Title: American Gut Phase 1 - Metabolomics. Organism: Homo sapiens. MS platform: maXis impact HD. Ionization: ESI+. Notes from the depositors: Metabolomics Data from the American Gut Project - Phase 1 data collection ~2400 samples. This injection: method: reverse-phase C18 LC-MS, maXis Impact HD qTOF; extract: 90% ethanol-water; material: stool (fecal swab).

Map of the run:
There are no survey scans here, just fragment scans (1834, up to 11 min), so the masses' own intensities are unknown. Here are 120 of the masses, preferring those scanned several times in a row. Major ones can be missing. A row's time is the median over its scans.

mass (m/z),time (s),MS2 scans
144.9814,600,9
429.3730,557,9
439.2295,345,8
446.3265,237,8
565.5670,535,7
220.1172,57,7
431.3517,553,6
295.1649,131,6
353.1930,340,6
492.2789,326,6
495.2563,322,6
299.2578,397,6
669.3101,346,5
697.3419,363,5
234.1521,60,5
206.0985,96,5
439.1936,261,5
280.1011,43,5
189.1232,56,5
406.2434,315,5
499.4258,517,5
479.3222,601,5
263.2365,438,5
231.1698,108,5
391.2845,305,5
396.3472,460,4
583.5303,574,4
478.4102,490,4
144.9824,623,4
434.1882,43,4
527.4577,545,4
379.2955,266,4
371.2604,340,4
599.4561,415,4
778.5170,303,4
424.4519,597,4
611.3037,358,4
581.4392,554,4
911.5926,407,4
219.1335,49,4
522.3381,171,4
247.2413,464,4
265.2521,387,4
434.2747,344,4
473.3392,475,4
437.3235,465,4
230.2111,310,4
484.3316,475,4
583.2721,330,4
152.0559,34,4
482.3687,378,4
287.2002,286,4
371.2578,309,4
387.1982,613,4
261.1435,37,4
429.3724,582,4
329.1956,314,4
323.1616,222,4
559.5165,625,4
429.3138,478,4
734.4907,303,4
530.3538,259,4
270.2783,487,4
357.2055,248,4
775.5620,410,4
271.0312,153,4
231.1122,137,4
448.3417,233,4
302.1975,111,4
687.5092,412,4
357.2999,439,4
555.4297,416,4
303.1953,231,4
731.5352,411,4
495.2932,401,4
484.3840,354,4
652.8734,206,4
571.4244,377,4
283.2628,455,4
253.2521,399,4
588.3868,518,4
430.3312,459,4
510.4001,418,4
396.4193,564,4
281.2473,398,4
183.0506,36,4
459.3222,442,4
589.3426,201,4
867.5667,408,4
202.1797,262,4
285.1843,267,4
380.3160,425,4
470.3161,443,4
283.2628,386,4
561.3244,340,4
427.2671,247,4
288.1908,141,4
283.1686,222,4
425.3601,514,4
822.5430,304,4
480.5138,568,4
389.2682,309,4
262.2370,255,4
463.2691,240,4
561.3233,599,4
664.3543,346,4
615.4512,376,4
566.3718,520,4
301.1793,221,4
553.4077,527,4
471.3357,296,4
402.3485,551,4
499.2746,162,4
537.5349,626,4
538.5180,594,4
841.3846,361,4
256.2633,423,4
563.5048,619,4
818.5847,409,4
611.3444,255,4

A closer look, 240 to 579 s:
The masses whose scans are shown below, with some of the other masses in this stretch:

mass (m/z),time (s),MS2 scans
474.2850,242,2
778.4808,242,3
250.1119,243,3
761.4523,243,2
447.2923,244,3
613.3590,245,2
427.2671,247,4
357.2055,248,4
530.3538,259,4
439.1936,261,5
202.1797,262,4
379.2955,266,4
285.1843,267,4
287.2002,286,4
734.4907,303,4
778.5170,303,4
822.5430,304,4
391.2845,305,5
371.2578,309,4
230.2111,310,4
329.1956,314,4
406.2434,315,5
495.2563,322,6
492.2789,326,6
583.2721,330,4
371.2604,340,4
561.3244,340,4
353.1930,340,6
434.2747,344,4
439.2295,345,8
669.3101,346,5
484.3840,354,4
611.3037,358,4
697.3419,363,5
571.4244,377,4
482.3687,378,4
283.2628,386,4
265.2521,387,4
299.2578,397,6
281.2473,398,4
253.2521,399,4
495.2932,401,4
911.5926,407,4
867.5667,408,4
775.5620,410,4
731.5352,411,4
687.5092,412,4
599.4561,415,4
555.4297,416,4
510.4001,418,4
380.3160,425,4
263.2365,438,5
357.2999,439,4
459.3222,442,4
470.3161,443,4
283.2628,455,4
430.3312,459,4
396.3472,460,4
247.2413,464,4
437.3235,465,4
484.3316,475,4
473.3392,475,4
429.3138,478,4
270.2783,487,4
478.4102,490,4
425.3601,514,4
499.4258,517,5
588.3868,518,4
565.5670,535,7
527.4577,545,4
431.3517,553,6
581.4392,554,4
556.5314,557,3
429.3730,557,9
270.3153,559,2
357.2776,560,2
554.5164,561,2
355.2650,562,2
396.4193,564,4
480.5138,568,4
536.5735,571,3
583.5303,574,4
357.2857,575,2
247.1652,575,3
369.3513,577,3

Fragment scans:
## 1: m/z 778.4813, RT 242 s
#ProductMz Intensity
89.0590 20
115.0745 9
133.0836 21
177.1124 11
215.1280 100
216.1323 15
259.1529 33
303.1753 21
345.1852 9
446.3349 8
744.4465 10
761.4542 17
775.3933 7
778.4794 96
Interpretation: Best ion formula, uncertain: C35H72NO17+. A better scan would help confirm this.

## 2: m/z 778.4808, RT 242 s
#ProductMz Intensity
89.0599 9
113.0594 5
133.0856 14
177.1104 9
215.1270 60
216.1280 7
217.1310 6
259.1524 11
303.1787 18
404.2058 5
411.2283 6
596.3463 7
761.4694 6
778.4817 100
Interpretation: By mass alone: 133.0856 C6H13O3+, 113.0594 C6H9O2+, 89.0599 C4H9O2+. Commonly read as 133.0856 (polyethylene glycol unit), though other structures fit. No formula scored well. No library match.

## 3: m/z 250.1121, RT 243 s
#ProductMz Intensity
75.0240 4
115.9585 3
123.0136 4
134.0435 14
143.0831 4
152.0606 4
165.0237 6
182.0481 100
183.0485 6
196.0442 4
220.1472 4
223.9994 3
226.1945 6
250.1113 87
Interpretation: Best ion formula, uncertain: C11H16N5S+. Possibly formed in the source.
Fragment ions: m/z 182.0481 C6H8N5S+ loss of C5H8; m/z 250.1113 C11H16N5S+ precursor

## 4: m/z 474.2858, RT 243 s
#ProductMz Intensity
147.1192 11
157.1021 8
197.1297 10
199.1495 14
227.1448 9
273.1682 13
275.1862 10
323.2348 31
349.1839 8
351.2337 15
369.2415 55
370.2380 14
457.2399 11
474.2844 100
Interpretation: Best ion formula, uncertain: C27H40NO6+. A better scan would help confirm this.

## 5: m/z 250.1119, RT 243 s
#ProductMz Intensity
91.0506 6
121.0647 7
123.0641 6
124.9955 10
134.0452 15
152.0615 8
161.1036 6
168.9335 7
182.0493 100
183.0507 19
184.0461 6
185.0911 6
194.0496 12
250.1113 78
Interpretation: Best ion formula, uncertain: C11H16N5S+. Possibly formed in the source.
Fragment ions: m/z 134.0452 C5H4N5+; m/z 182.0493 C6H8N5S+ loss of C5H8; m/z 250.1113 C11H16N5S+ precursor

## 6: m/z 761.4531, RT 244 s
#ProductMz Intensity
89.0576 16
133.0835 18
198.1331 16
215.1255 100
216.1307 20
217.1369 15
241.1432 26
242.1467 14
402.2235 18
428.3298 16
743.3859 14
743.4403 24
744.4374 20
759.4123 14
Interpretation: Best ion formula, uncertain: C35H69O17+. A better scan would help confirm this. Some main peaks are unassigned, so the spectrum may be mixed.

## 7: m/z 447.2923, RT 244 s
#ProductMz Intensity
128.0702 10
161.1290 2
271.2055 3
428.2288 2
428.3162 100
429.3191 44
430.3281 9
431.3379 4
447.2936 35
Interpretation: Best ion formula, uncertain: C21H44NaO8+. Another ion of the same compound would help confirm this. Some main peaks are unassigned, so the spectrum may be mixed.

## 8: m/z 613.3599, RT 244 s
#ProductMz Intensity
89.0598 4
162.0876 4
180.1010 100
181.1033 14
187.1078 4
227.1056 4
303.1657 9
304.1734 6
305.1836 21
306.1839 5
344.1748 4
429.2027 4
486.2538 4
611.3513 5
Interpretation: Best ion formula, uncertain: C33H49N4O7+.
Fragment ions: m/z 180.1010 C10H14NO2+; m/z 303.1657 C12H23N4O5+; m/z 304.1734 C14H26NO6+; m/z 305.1836 C17H25N2O3+; m/z 306.1839 C21H24NO+

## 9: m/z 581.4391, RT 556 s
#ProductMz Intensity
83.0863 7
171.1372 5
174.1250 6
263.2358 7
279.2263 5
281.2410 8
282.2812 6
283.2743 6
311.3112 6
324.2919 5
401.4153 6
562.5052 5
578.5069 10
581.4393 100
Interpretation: Best ion formula, uncertain: C32H62NaO7+. Another ion of the same compound would help confirm this.

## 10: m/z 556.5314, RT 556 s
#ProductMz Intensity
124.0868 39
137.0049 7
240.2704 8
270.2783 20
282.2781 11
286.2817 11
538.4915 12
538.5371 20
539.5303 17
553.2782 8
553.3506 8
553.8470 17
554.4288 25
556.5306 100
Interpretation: Composition C34H70NO4+; not identified further. A better scan would help confirm this.

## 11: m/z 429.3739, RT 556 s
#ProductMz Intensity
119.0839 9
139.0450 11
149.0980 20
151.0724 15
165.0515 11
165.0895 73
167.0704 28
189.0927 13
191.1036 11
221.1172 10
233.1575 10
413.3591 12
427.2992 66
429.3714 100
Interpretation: Composition C29H49O2+; not identified further. A better scan would help confirm this.

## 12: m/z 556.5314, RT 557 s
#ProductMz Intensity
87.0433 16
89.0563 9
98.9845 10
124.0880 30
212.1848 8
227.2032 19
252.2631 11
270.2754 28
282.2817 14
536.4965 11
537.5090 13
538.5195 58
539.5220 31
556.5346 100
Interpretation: Neutral losses: H2O to 538.5195. Tentative formulas, best first: C34H70NO4+ 0.52. The first would be C34H69NO4 as [M+H]+. If C34H70NO4+: peaks explained: 538.5195 C34H68NO3+, 87.0433 C4H7O2+. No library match.

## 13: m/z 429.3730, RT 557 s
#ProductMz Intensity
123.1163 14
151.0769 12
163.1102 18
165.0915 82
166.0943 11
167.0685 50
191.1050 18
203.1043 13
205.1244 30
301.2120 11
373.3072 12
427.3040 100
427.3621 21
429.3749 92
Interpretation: By mass alone: 123.1163 C9H15+. No formula scored well. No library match.

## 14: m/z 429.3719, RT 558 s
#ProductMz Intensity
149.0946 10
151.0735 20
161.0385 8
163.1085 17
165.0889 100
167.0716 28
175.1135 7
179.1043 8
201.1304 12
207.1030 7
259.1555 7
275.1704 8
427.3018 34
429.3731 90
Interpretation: Composition C29H49O2+; not identified further. Some main peaks are unassigned, so the spectrum may be mixed.

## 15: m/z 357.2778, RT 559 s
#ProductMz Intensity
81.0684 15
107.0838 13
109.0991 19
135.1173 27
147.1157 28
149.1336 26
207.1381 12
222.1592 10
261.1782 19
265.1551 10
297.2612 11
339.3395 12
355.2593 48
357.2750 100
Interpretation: Best ion formula, uncertain: C24H37O2+. A better scan would help confirm this.

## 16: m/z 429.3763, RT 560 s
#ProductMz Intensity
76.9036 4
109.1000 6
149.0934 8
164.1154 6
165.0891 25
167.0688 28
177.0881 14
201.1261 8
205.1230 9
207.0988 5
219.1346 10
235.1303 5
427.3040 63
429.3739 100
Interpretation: By mass alone: 109.1000 C8H13+. No formula scored well. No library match.

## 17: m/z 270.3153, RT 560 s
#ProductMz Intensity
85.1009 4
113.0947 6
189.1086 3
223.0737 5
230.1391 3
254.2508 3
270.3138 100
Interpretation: Best ion formula, uncertain: C18H40N+.

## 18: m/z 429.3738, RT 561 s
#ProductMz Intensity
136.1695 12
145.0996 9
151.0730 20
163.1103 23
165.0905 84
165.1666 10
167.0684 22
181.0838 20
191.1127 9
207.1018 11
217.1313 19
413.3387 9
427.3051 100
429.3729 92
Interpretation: Best ion formula, uncertain: C29H49O2+. A better scan would help confirm this.

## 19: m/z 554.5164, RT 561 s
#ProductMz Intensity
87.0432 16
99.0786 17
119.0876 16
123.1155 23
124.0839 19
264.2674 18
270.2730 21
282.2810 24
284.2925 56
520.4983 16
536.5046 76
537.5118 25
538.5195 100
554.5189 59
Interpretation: Neutral losses: H2O to 536.5046. By mass alone: 123.1155 C9H15+, 87.0432 C4H7O2+. No formula scored well. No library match.

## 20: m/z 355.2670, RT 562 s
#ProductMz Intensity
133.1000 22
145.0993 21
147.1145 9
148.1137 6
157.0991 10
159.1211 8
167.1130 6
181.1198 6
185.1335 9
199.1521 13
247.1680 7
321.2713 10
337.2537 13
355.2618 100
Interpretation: By mass alone: 133.1000 C10H13+. No formula scored well. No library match.

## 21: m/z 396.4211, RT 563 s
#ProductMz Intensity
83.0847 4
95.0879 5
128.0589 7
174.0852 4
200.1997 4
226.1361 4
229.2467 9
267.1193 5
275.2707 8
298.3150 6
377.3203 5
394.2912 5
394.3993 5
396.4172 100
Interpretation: Best ion formula, uncertain: C26H54NO+. A better scan would help confirm this.

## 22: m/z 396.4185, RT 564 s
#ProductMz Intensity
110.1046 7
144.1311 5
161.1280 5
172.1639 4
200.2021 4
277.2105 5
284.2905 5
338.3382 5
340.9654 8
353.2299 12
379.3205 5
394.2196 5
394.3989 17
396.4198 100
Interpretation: Best ion formula, uncertain: C26H54NO+. A better scan would help confirm this.

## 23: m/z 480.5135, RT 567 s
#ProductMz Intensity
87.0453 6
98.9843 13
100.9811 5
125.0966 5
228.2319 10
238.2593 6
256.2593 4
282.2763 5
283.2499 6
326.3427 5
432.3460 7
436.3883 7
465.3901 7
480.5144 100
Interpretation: Best ion formula, uncertain: C32H66NO+. A better scan would help confirm this.

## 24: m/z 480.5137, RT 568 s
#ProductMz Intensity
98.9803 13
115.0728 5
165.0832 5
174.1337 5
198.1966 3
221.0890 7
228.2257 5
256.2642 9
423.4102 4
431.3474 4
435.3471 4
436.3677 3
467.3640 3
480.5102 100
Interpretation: Best ion formula, uncertain: C32H66NO+. A better scan would help confirm this.

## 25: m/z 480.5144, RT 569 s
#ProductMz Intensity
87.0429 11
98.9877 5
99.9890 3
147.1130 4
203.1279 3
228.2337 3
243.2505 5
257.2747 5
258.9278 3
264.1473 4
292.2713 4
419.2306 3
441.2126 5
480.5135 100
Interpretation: Best ion formula, uncertain: C32H66NO+. A better scan would help confirm this.

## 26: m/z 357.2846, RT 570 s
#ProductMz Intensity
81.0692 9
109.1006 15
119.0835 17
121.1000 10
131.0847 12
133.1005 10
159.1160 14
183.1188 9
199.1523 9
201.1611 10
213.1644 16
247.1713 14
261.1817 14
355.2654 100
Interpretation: By mass alone: 133.1005 C10H13+, 131.0847 C10H11+, 121.1000 C9H13+, 109.1006 C8H13+, 81.0692 C6H9+. No formula scored well. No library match.

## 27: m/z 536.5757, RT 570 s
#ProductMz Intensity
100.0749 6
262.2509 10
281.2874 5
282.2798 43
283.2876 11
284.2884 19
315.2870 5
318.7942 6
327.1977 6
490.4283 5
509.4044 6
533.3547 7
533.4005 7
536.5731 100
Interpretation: Best ion formula, uncertain: C36H74NO+.

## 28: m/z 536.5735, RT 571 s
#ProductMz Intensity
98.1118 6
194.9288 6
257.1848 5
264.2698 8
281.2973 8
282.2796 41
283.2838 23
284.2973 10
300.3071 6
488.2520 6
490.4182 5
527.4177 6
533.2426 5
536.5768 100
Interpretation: Best ion formula, uncertain: C36H74NO+. A better scan would help confirm this.

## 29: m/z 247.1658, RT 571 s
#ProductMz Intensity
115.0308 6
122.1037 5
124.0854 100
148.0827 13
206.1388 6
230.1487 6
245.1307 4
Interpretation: Best ion formula, uncertain: C12H19N6+. A better scan would help confirm this.
Fragment ions: m/z 124.0854 C6H10N3+; m/z 206.1388 C10H16N5+ loss of C2H3N

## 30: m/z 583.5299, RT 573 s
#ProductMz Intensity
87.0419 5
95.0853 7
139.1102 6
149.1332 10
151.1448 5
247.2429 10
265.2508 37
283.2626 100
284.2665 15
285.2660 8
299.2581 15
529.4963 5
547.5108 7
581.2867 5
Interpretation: Composition C36H71O5+; not identified further. A better scan would help confirm this.
Structure candidates for C36H70O5 [M+H]+, most likely first: 7% 12-(12-hydroxyoctadecanoyloxy)octadecanoic acid, CCCCCCC(O)CCCCCCCCCCC(=O)OC(CCCCCC)CCCCCCCCCCC(=O)O; 3% 12-(7-hydroxyoctadecanoyloxy)octadecanoic acid, CCCCCCCCCCCC(O)CCCCCC(=O)OC(CCCCCC)CCCCCCCCCCC(=O)O; 90% not listed
Fragment ions: m/z 95.0853 C7H11+; m/z 139.1102 C9H15O+; m/z 265.2508 C18H33O+; m/z 283.2626 C18H35O2+; m/z 299.2581 C18H35O3+; m/z 529.4963 C36H65O2+ loss of 3 H2O

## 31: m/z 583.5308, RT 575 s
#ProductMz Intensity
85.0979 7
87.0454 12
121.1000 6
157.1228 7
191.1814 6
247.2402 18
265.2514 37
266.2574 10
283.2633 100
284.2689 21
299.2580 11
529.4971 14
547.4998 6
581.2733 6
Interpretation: Composition C36H71O5+; not identified further. A better scan would help confirm this.

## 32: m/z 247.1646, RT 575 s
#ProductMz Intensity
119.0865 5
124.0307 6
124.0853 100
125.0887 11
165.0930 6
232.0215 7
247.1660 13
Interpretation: Composition C12H19N6+; not identified further. A better scan would help confirm this.
Fragment ions: m/z 124.0853 C6H10N3+; m/z 247.1660 C12H19N6+ precursor

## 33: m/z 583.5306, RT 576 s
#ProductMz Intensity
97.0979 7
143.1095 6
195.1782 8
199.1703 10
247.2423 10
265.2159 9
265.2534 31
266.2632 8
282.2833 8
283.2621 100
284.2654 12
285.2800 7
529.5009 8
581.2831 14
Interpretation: Best ion formula, uncertain: C36H71O5+.
Fragment ions: m/z 265.2159 C17H29O2+; m/z 283.2621 C18H35O2+

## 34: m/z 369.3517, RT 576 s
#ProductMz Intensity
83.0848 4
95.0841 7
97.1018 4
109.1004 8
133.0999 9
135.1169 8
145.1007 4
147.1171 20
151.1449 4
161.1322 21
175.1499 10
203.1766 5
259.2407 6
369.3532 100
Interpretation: By mass alone: 161.1322 C12H17+, 145.1007 C11H13+, 135.1169 C10H15+, 133.0999 C10H13+, 109.1004 C8H13+, 83.0848 C6H11+. No formula scored well. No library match.

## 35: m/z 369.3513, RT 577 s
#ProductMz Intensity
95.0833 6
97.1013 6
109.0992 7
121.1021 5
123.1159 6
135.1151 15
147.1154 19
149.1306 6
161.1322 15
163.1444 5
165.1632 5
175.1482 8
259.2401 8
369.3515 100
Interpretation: Composition C27H45+; not identified further. A better scan would help confirm this.

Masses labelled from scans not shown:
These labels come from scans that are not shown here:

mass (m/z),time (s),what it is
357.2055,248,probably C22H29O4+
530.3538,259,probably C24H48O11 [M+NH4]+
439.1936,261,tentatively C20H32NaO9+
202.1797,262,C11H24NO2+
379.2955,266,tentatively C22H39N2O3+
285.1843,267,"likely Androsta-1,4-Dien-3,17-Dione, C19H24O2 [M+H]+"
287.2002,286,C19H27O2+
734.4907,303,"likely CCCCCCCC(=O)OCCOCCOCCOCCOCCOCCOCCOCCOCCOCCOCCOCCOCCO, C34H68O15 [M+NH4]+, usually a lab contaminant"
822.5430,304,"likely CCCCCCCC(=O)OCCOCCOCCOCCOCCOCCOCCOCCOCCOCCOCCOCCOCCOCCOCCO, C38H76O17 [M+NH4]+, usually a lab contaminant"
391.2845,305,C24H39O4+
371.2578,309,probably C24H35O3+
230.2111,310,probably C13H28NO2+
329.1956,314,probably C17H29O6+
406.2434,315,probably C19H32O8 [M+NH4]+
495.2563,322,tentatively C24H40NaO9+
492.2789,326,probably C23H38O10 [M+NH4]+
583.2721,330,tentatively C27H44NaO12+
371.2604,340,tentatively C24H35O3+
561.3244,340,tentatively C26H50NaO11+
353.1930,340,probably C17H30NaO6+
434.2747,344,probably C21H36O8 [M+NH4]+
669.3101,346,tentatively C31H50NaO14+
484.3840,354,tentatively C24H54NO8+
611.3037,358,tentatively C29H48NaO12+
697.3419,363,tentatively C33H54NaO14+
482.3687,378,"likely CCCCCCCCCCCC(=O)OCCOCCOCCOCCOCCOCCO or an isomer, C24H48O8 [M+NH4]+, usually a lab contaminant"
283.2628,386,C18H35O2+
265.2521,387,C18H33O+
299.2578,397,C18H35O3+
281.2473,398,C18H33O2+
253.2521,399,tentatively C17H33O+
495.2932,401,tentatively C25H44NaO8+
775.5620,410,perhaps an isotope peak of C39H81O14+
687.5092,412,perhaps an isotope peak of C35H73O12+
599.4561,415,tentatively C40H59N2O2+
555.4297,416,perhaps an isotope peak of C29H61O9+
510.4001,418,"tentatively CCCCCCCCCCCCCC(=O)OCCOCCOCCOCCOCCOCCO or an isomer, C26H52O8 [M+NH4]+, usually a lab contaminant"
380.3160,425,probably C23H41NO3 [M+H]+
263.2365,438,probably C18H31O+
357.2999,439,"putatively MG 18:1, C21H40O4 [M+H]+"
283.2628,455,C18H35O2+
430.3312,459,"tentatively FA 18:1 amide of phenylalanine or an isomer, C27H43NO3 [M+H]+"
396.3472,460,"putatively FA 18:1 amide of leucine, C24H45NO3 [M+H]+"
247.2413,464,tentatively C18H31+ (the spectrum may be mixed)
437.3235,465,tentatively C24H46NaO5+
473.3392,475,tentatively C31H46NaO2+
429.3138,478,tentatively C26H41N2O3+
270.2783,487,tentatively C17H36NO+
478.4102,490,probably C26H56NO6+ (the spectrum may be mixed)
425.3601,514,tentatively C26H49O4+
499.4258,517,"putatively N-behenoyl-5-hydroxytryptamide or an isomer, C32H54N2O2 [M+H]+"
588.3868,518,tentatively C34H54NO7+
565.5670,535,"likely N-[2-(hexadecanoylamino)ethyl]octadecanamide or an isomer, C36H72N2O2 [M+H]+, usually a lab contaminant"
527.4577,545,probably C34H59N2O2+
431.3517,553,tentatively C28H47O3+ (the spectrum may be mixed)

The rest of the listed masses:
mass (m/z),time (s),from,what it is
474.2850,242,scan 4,tentatively C27H40NO6+
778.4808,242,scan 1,tentatively C35H72NO17+
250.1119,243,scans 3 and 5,tentatively C11H16N5S+
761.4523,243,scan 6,"tentatively C35H69O17+ (the spectrum may be mixed), in a PEG-type series, so probably a contaminant"
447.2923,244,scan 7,tentatively C21H44NaO8+ (the spectrum may be mixed)
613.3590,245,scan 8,tentatively C33H49N4O7+
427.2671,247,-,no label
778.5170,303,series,"likely a PEG-type polymer or detergent, one of a series 44.026 Da apart in neutral mass"
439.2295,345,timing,probably [M+Na]+ of the molecule that gives 434.2747 (C21H36O8)
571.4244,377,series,"likely a PEG-type polymer or detergent, one of a series 44.026 Da apart in neutral mass"
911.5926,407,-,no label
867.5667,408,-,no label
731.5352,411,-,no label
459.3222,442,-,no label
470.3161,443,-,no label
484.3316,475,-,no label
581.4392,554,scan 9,tentatively C32H62NaO7+
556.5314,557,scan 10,probably C34H70NO4+
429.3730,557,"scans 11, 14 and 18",probably C29H49O2+
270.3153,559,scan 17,tentatively C18H40N+
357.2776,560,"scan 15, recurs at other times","tentatively C24H37O2+ (perhaps background, or a peak's tail)"
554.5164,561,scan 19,no label
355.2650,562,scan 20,no label
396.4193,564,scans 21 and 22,tentatively C26H54NO+
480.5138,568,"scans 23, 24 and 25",tentatively C32H66NO+
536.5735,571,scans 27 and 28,tentatively C36H74NO+
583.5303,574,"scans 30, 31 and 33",probably C36H71O5+
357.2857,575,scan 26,no label
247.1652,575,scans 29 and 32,tentatively C12H19N6+
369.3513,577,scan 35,probably C27H45+

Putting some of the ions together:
- At 344 s, 2 masses probably come from one molecule, C21H36O8: 434.2747 [M+NH4]+ and 439.2295 [M+Na]+.